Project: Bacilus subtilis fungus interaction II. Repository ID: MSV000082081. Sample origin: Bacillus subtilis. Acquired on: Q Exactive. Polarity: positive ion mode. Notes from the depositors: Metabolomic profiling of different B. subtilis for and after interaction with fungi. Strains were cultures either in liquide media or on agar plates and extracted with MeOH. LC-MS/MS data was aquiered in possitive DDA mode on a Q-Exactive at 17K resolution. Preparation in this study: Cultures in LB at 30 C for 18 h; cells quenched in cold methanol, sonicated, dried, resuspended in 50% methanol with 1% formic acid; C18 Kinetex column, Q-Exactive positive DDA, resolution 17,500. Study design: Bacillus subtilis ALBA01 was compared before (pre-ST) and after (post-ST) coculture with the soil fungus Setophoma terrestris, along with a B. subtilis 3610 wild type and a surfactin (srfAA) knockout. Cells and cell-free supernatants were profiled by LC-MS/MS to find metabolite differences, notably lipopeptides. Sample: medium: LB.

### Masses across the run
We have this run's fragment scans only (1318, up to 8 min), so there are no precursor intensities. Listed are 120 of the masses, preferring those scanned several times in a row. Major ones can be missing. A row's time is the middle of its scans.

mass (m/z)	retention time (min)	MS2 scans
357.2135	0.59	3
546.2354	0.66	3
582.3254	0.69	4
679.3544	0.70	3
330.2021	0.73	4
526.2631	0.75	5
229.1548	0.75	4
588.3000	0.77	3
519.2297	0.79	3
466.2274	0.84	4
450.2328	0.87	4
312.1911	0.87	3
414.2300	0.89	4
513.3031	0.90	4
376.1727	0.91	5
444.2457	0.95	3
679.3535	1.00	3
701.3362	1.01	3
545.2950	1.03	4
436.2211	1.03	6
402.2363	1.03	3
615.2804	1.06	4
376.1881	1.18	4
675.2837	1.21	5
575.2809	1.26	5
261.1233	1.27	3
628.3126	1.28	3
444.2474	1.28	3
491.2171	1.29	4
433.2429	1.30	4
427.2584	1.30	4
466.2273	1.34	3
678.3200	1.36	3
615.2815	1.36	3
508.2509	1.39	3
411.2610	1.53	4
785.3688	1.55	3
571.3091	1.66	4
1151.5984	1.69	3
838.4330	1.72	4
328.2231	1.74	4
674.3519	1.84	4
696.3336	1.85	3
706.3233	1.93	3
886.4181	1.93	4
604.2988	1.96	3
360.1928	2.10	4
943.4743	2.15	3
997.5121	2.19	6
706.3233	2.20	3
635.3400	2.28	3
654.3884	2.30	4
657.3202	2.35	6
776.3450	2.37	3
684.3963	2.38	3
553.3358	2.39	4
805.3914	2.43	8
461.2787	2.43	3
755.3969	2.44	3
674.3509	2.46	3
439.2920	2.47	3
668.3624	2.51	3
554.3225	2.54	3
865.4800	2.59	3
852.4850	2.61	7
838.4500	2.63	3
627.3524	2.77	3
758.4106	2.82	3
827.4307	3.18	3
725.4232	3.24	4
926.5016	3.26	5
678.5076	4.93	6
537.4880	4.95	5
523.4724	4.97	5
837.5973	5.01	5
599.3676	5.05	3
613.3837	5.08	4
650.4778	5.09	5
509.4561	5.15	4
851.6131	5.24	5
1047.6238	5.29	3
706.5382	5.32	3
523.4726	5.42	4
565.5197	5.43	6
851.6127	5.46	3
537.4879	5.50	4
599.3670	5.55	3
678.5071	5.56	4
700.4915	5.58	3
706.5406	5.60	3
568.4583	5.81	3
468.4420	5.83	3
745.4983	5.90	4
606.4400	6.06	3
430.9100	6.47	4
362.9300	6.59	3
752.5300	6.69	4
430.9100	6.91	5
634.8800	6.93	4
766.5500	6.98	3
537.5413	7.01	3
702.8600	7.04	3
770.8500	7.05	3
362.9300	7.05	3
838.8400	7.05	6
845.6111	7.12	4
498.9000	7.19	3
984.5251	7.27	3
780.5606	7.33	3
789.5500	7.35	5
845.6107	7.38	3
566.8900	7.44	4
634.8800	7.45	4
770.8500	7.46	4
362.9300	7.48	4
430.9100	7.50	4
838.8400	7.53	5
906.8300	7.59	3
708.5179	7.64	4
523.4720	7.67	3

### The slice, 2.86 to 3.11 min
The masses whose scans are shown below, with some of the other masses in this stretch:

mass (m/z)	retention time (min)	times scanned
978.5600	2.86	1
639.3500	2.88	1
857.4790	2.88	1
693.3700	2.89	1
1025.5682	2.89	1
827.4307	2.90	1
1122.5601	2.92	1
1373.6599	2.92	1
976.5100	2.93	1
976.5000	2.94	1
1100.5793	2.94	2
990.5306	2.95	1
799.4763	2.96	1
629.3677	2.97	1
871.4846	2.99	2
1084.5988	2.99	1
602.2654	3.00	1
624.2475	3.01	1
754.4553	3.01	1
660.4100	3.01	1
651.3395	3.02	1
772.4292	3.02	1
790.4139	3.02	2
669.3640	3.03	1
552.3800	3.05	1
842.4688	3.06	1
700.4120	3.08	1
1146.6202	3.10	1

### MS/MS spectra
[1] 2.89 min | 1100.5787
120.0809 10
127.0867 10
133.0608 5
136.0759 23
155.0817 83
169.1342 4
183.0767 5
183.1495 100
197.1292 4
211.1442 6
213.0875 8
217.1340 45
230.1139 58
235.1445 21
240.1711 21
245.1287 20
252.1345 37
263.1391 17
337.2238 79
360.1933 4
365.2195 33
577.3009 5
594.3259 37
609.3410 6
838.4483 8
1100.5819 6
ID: Tentatively CCC(C)C(NC(=O)C1CCCN1C(=O)CNC(=O)C1CCCN1C(=O)C(Cc1ccccc1)NC(=O)C1CCCN1C(=O)C(Cc1ccc(O)cc1)NC(=O)C(N)C(C)C)C(=O)N1CCCC1C(=O)NC(CC(N)=O)C(=O)O or a related isomer (C55H77N11O13, [M+H]+). Likely class: Carboxylic acids and derivatives.
Assigned peaks:
- 120.0809: C8H10N+
- 127.0867: C6H11N2O+
- 133.0608: C4H9N2O3+
- 136.0759: C8H10NO+
- 155.0817: C7H11N2O2+
- 169.1342: C9H17N2O+
- 183.0767: C8H11N2O3+
- 183.1495: C10H19N2O+
- 197.1292: C10H17N2O2+
- 211.1442: C11H19N2O2+
- 213.0875: C9H13N2O4+
- 217.1340: C13H17N2O+
- 230.1139: C9H16N3O4+
- 235.1445: C13H19N2O2+
- 240.1711: C12H22N3O2+
- 245.1287: C14H17N2O2+
- 252.1345: C12H18N3O3+
- 263.1391: C14H19N2O3+
- 337.2238: C17H29N4O3+
- 1100.5819: C55H78N11O13+ precursor
Structure candidates for C55H77N11O13 [M+H]+, most likely first:
- CCC(C)C(NC(=O)C1CCCN1C(=O)CNC(=O)C1CCCN1C(=O)C(Cc1ccccc1)NC(=O)C1CCCN1C(=O)C(Cc1ccc(O)cc1)NC(=O)C(N)C(C)C)C(=O)N1CCCC1C(=O)NC(CC(N)=O)C(=O)O: 20%
- something else: 80%

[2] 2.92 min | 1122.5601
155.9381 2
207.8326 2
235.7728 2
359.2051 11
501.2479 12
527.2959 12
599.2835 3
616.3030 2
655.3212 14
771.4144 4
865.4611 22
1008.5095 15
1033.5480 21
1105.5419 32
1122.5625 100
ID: Comes out with scan 1, and the two masses fit one molecule, C55H77N11O13, as [M+H]+ there and [M+Na]+ here. The ion is then C55H77N11NaO13+.
Assigned peaks:
- 1033.5480: C53H74N10NaO10+ loss of C2H3NO3
- 1122.5625: C55H77N11NaO13+ precursor

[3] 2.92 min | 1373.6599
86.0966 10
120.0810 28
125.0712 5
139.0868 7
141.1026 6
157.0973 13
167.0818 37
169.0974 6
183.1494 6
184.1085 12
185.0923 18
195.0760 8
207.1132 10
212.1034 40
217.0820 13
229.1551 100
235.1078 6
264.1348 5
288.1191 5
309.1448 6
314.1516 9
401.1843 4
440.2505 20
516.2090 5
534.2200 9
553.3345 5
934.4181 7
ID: Small ions: 169.0974 C8H13N2O2+, 167.0818 C8H11N2O2+, 157.0973 C7H13N2O2+, 141.1026 C7H13N2O+, 139.0868 C7H11N2O+, 120.0810 C8H10N+, 86.0966 C5H12N+.

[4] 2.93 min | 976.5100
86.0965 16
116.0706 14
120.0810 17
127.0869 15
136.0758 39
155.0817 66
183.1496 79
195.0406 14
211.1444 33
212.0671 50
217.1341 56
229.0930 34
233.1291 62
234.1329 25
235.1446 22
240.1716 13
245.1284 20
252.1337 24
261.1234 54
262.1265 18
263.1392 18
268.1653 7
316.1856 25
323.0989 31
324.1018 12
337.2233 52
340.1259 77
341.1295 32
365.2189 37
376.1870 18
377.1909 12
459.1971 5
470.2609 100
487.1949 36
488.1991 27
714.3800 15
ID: Small ions: 155.0817 C7H11N2O2+, 136.0758 C8H10NO+, 127.0869 C6H11N2O+, 120.0810 C8H10N+, 116.0706 C5H10NO2+, 86.0965 C5H12N+.

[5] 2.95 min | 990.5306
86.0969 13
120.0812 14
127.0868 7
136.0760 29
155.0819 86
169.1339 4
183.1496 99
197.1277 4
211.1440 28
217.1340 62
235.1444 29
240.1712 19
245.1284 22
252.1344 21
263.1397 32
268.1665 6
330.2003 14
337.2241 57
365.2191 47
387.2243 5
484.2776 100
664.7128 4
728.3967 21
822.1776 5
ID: C50H72N9O12+; most likely C50H71N9O12 as [M+H]+. No structure assigned.
Assigned peaks:
- 86.0969: C5H12N+
- 120.0812: C8H10N+
- 127.0868: C6H11N2O+
- 136.0760: C8H10NO+
- 155.0819: C7H11N2O2+
- 169.1339: C9H17N2O+
- 183.1496: C10H19N2O+
- 211.1440: C11H19N2O2+
- 217.1340: C13H17N2O+
- 235.1444: C13H19N2O2+
- 240.1712: C12H22N3O2+
- 245.1284: C14H17N2O2+
- 252.1344: C12H18N3O3+
- 263.1397: C14H19N2O3+
- 268.1665: C13H22N3O3+
- 330.2003: C11H24N9O3+
- 337.2241: C17H29N4O3+

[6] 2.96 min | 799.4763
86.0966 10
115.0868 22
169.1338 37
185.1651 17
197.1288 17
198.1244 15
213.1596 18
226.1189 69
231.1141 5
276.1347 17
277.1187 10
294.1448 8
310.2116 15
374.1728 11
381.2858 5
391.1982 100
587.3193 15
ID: C40H63N8O9+; most likely C40H62N8O9 as [M+H]+. No structure assigned.
Assigned peaks:
- 86.0966: C5H12N+
- 115.0868: C5H11N2O+
- 169.1338: C9H17N2O+
- 185.1651: C10H21N2O+
- 197.1288: C10H17N2O2+
- 198.1244: C9H16N3O2+
- 213.1596: C11H21N2O2+
- 226.1189: C10H16N3O3+
- 231.1141: C13H15N2O2+
- 276.1347: C14H18N3O3+
- 277.1187: C14H17N2O4+
- 294.1448: C14H20N3O4+
- 310.2116: C14H26N6O2+•
- 587.3193: C29H43N6O7+

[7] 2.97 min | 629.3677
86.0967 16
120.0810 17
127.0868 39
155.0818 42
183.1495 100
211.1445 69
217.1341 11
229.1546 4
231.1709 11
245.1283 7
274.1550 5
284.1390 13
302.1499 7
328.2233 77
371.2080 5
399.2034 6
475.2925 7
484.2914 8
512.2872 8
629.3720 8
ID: Tentatively CCC(C)C(NC(=O)C1CCCN1C(=O)C(Cc1ccccc1)NC(=O)C1CCCN1C(=O)CN)C(=O)NC(C(=O)O)C(C)C or a related isomer (C32H48N6O7, [M+H]+). Likely class: Polypeptides.
Assigned peaks:
- 86.0967: C5H12N+
- 120.0810: C8H10N+
- 127.0868: C6H11N2O+
- 155.0818: C7H11N2O2+
- 183.1495: C10H19N2O+
- 211.1445: C11H19N2O2+
- 217.1341: C13H17N2O+
- 229.1546: C11H21N2O3+
- 231.1709: C11H23N2O3+
- 245.1283: C14H17N2O2+
- 274.1550: C15H20N3O2+
- 284.1390: C16H18N3O2+
- 302.1499: C16H20N3O3+
- 328.2233: C16H30N3O4+
- 399.2034: C21H27N4O4+
- 475.2925: C25H39N4O5+
- 484.2914: C26H38N5O4+
- 512.2872: C27H38N5O5+
- 629.3720: C32H49N6O7+ precursor
Structure candidates for C32H48N6O7 [M+H]+, most likely first:
- CCC(C)C(NC(=O)C1CCCN1C(=O)C(Cc1ccccc1)NC(=O)C1CCCN1C(=O)CN)C(=O)NC(C(=O)O)C(C)C: 42%
- CC(C)CC(NC(=O)C1CCCN1C(=O)C(Cc1ccccc1)NC(=O)C1CCCN1C(=O)CN)C(=O)NC(C(=O)O)C(C)C (in silico): 7%
- something else: 51%

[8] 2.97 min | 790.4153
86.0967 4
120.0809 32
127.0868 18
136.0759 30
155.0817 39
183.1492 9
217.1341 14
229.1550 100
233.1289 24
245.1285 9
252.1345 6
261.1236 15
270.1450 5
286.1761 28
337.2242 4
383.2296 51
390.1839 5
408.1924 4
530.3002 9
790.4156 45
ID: Likely CCC(C)C(NC(=O)C1CCCN1C(=O)CNC(=O)C1CCCN1C(=O)C(Cc1ccccc1)NC(=O)C1CCCN1C(=O)C(N)Cc1ccc(O)cc1)C(=O)O or a close isomer (C41H55N7O9, [M+H]+).
Assigned peaks:
- 86.0967: C5H12N+
- 120.0809: C8H10N+
- 127.0868: C6H11N2O+
- 136.0759: C8H10NO+
- 155.0817: C7H11N2O2+
- 183.1492: C10H19N2O+
- 217.1341: C13H17N2O+
- 229.1550: C11H21N2O3+
- 233.1289: C13H17N2O2+
- 245.1285: C14H17N2O2+
- 252.1345: C12H18N3O3+
- 261.1236: C14H17N2O3+
- 270.1450: C12H20N3O4+
- 286.1761: C13H24N3O4+
- 337.2242: C17H29N4O3+
- 383.2296: C18H31N4O5+
- 790.4156: C41H56N7O9+ precursor

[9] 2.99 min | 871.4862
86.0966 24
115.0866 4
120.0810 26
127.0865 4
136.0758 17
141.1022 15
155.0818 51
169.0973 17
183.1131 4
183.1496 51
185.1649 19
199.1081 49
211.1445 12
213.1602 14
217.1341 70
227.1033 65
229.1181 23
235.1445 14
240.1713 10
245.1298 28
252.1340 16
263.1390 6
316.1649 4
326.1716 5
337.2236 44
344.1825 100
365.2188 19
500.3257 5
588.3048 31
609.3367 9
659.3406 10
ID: Small ions: 169.0973 C8H13N2O2+, 155.0818 C7H11N2O2+, 141.1022 C7H13N2O+, 136.0758 C8H10NO+, 120.0810 C8H10N+, 86.0966 C5H12N+.

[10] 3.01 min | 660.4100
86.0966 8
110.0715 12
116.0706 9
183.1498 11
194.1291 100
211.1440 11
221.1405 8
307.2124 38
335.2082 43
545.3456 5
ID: Small ions: 116.0706 C5H10NO2+, 110.0715 C5H8N3+, 86.0966 C5H12N+.

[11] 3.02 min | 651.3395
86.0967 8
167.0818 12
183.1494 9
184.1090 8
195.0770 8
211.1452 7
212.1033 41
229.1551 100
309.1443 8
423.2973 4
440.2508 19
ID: Small ions: 167.0818 C8H11N2O2+, 86.0967 C5H12N+.

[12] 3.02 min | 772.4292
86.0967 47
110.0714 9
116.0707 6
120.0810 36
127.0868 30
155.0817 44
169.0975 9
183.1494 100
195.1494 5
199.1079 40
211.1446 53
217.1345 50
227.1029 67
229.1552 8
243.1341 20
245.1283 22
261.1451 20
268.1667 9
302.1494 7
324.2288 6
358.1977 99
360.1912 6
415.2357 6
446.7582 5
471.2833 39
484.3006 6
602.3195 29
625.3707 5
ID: Small ions: 169.0975 C8H13N2O2+, 155.0817 C7H11N2O2+, 127.0868 C6H11N2O+, 120.0810 C8H10N+, 116.0707 C5H10NO2+, 110.0714 C5H8N3+, 86.0967 C5H12N+.

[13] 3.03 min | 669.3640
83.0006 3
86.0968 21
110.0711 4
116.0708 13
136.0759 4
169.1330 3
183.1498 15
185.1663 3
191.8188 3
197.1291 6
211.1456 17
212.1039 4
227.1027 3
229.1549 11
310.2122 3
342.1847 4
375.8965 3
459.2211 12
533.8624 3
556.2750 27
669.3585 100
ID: Small ions: 136.0759 C8H10NO+, 116.0708 C5H10NO2+, 110.0711 C5H8N3+, 86.0968 C5H12N+.

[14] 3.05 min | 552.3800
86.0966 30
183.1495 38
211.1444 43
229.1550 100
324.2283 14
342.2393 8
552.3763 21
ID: Ranked ion formulas (unconfirmed): C33H50N3O4+ 0.63. Under C33H50N3O4+: peaks explained: 342.2393 C17H32N3O4+, 324.2283 C17H30N3O3+, 229.1550 C11H21N2O3+, 211.1444 C11H19N2O2+, 183.1495 C10H19N2O+, 86.0966 C5H12N+.

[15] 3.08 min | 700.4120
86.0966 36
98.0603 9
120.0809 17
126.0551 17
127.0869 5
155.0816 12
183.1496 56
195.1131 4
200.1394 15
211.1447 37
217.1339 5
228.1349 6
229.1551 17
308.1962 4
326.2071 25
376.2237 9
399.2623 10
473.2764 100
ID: Small ions: 155.0816 C7H11N2O2+, 126.0551 C6H8NO2+, 120.0809 C8H10N+, 98.0603 C5H8NO+, 86.0966 C5H12N+.

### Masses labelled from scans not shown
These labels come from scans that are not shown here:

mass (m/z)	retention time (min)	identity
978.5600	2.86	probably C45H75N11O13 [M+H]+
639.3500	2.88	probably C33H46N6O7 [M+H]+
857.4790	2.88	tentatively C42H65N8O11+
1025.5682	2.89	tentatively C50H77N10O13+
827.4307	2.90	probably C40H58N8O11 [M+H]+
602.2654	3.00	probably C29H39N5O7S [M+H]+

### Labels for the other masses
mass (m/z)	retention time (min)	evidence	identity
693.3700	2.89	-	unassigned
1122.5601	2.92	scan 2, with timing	probably [M+Na]+ of the molecule that gives 1100.5793 (C55H77N11O13)
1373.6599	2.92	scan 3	unassigned
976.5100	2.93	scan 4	unassigned
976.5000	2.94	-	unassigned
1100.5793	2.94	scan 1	tentatively CCC(C)C(NC(=O)C1CCCN1C(=O)CNC(=O)C1CCCN1C(=O)C(Cc1ccccc1)NC(=O)C1CCCN1C(=O)C(Cc1ccc(O)cc1)NC(=O)C(N)C(C)C)C(=O)N1CCCC1C(=O)NC(CC(N)=O)C(=O)O or an isomer, C55H77N11O13 [M+H]+
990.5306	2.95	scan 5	probably C50H71N9O12 [M+H]+
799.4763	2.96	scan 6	probably C40H62N8O9 [M+H]+
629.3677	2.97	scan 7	tentatively CCC(C)C(NC(=O)C1CCCN1C(=O)C(Cc1ccccc1)NC(=O)C1CCCN1C(=O)CN)C(=O)NC(C(=O)O)C(C)C or an isomer, C32H48N6O7 [M+H]+
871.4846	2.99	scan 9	unassigned
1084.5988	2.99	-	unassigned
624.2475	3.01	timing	probably [M+Na]+ of the molecule that gives 602.2654 (C29H39N5O7S)
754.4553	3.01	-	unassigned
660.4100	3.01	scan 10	unassigned
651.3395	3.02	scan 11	unassigned
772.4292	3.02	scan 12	unassigned
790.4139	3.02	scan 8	likely CCC(C)C(NC(=O)C1CCCN1C(=O)CNC(=O)C1CCCN1C(=O)C(Cc1ccccc1)NC(=O)C1CCCN1C(=O)C(N)Cc1ccc(O)cc1)C(=O)O or an isomer, C41H55N7O9 [M+H]+
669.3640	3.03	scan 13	unassigned
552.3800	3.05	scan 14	unassigned
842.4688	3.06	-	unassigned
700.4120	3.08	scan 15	unassigned
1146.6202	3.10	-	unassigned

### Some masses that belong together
- At 2.94 min, 2 masses probably come from one molecule, tentatively CCC(C)C(NC(=O)C1CCCN1C(=O)CNC(=O)C1CCCN1C(=O)C(Cc1ccccc1)NC(=O)C1CCCN1C(=O)C(Cc1ccc(O)cc1)NC(=O)C(N)C(C)C)C(=O)N1CCCC1C(=O)NC(CC(N)=O)C(=O)O or an isomer (C55H77N11O13): 1100.5793 [M+H]+ and 1122.5601 [M+Na]+.
- At 3.00 min, 2 masses probably come from one molecule, C29H39N5O7S: 602.2654 [M+H]+ and 624.2475 [M+Na]+.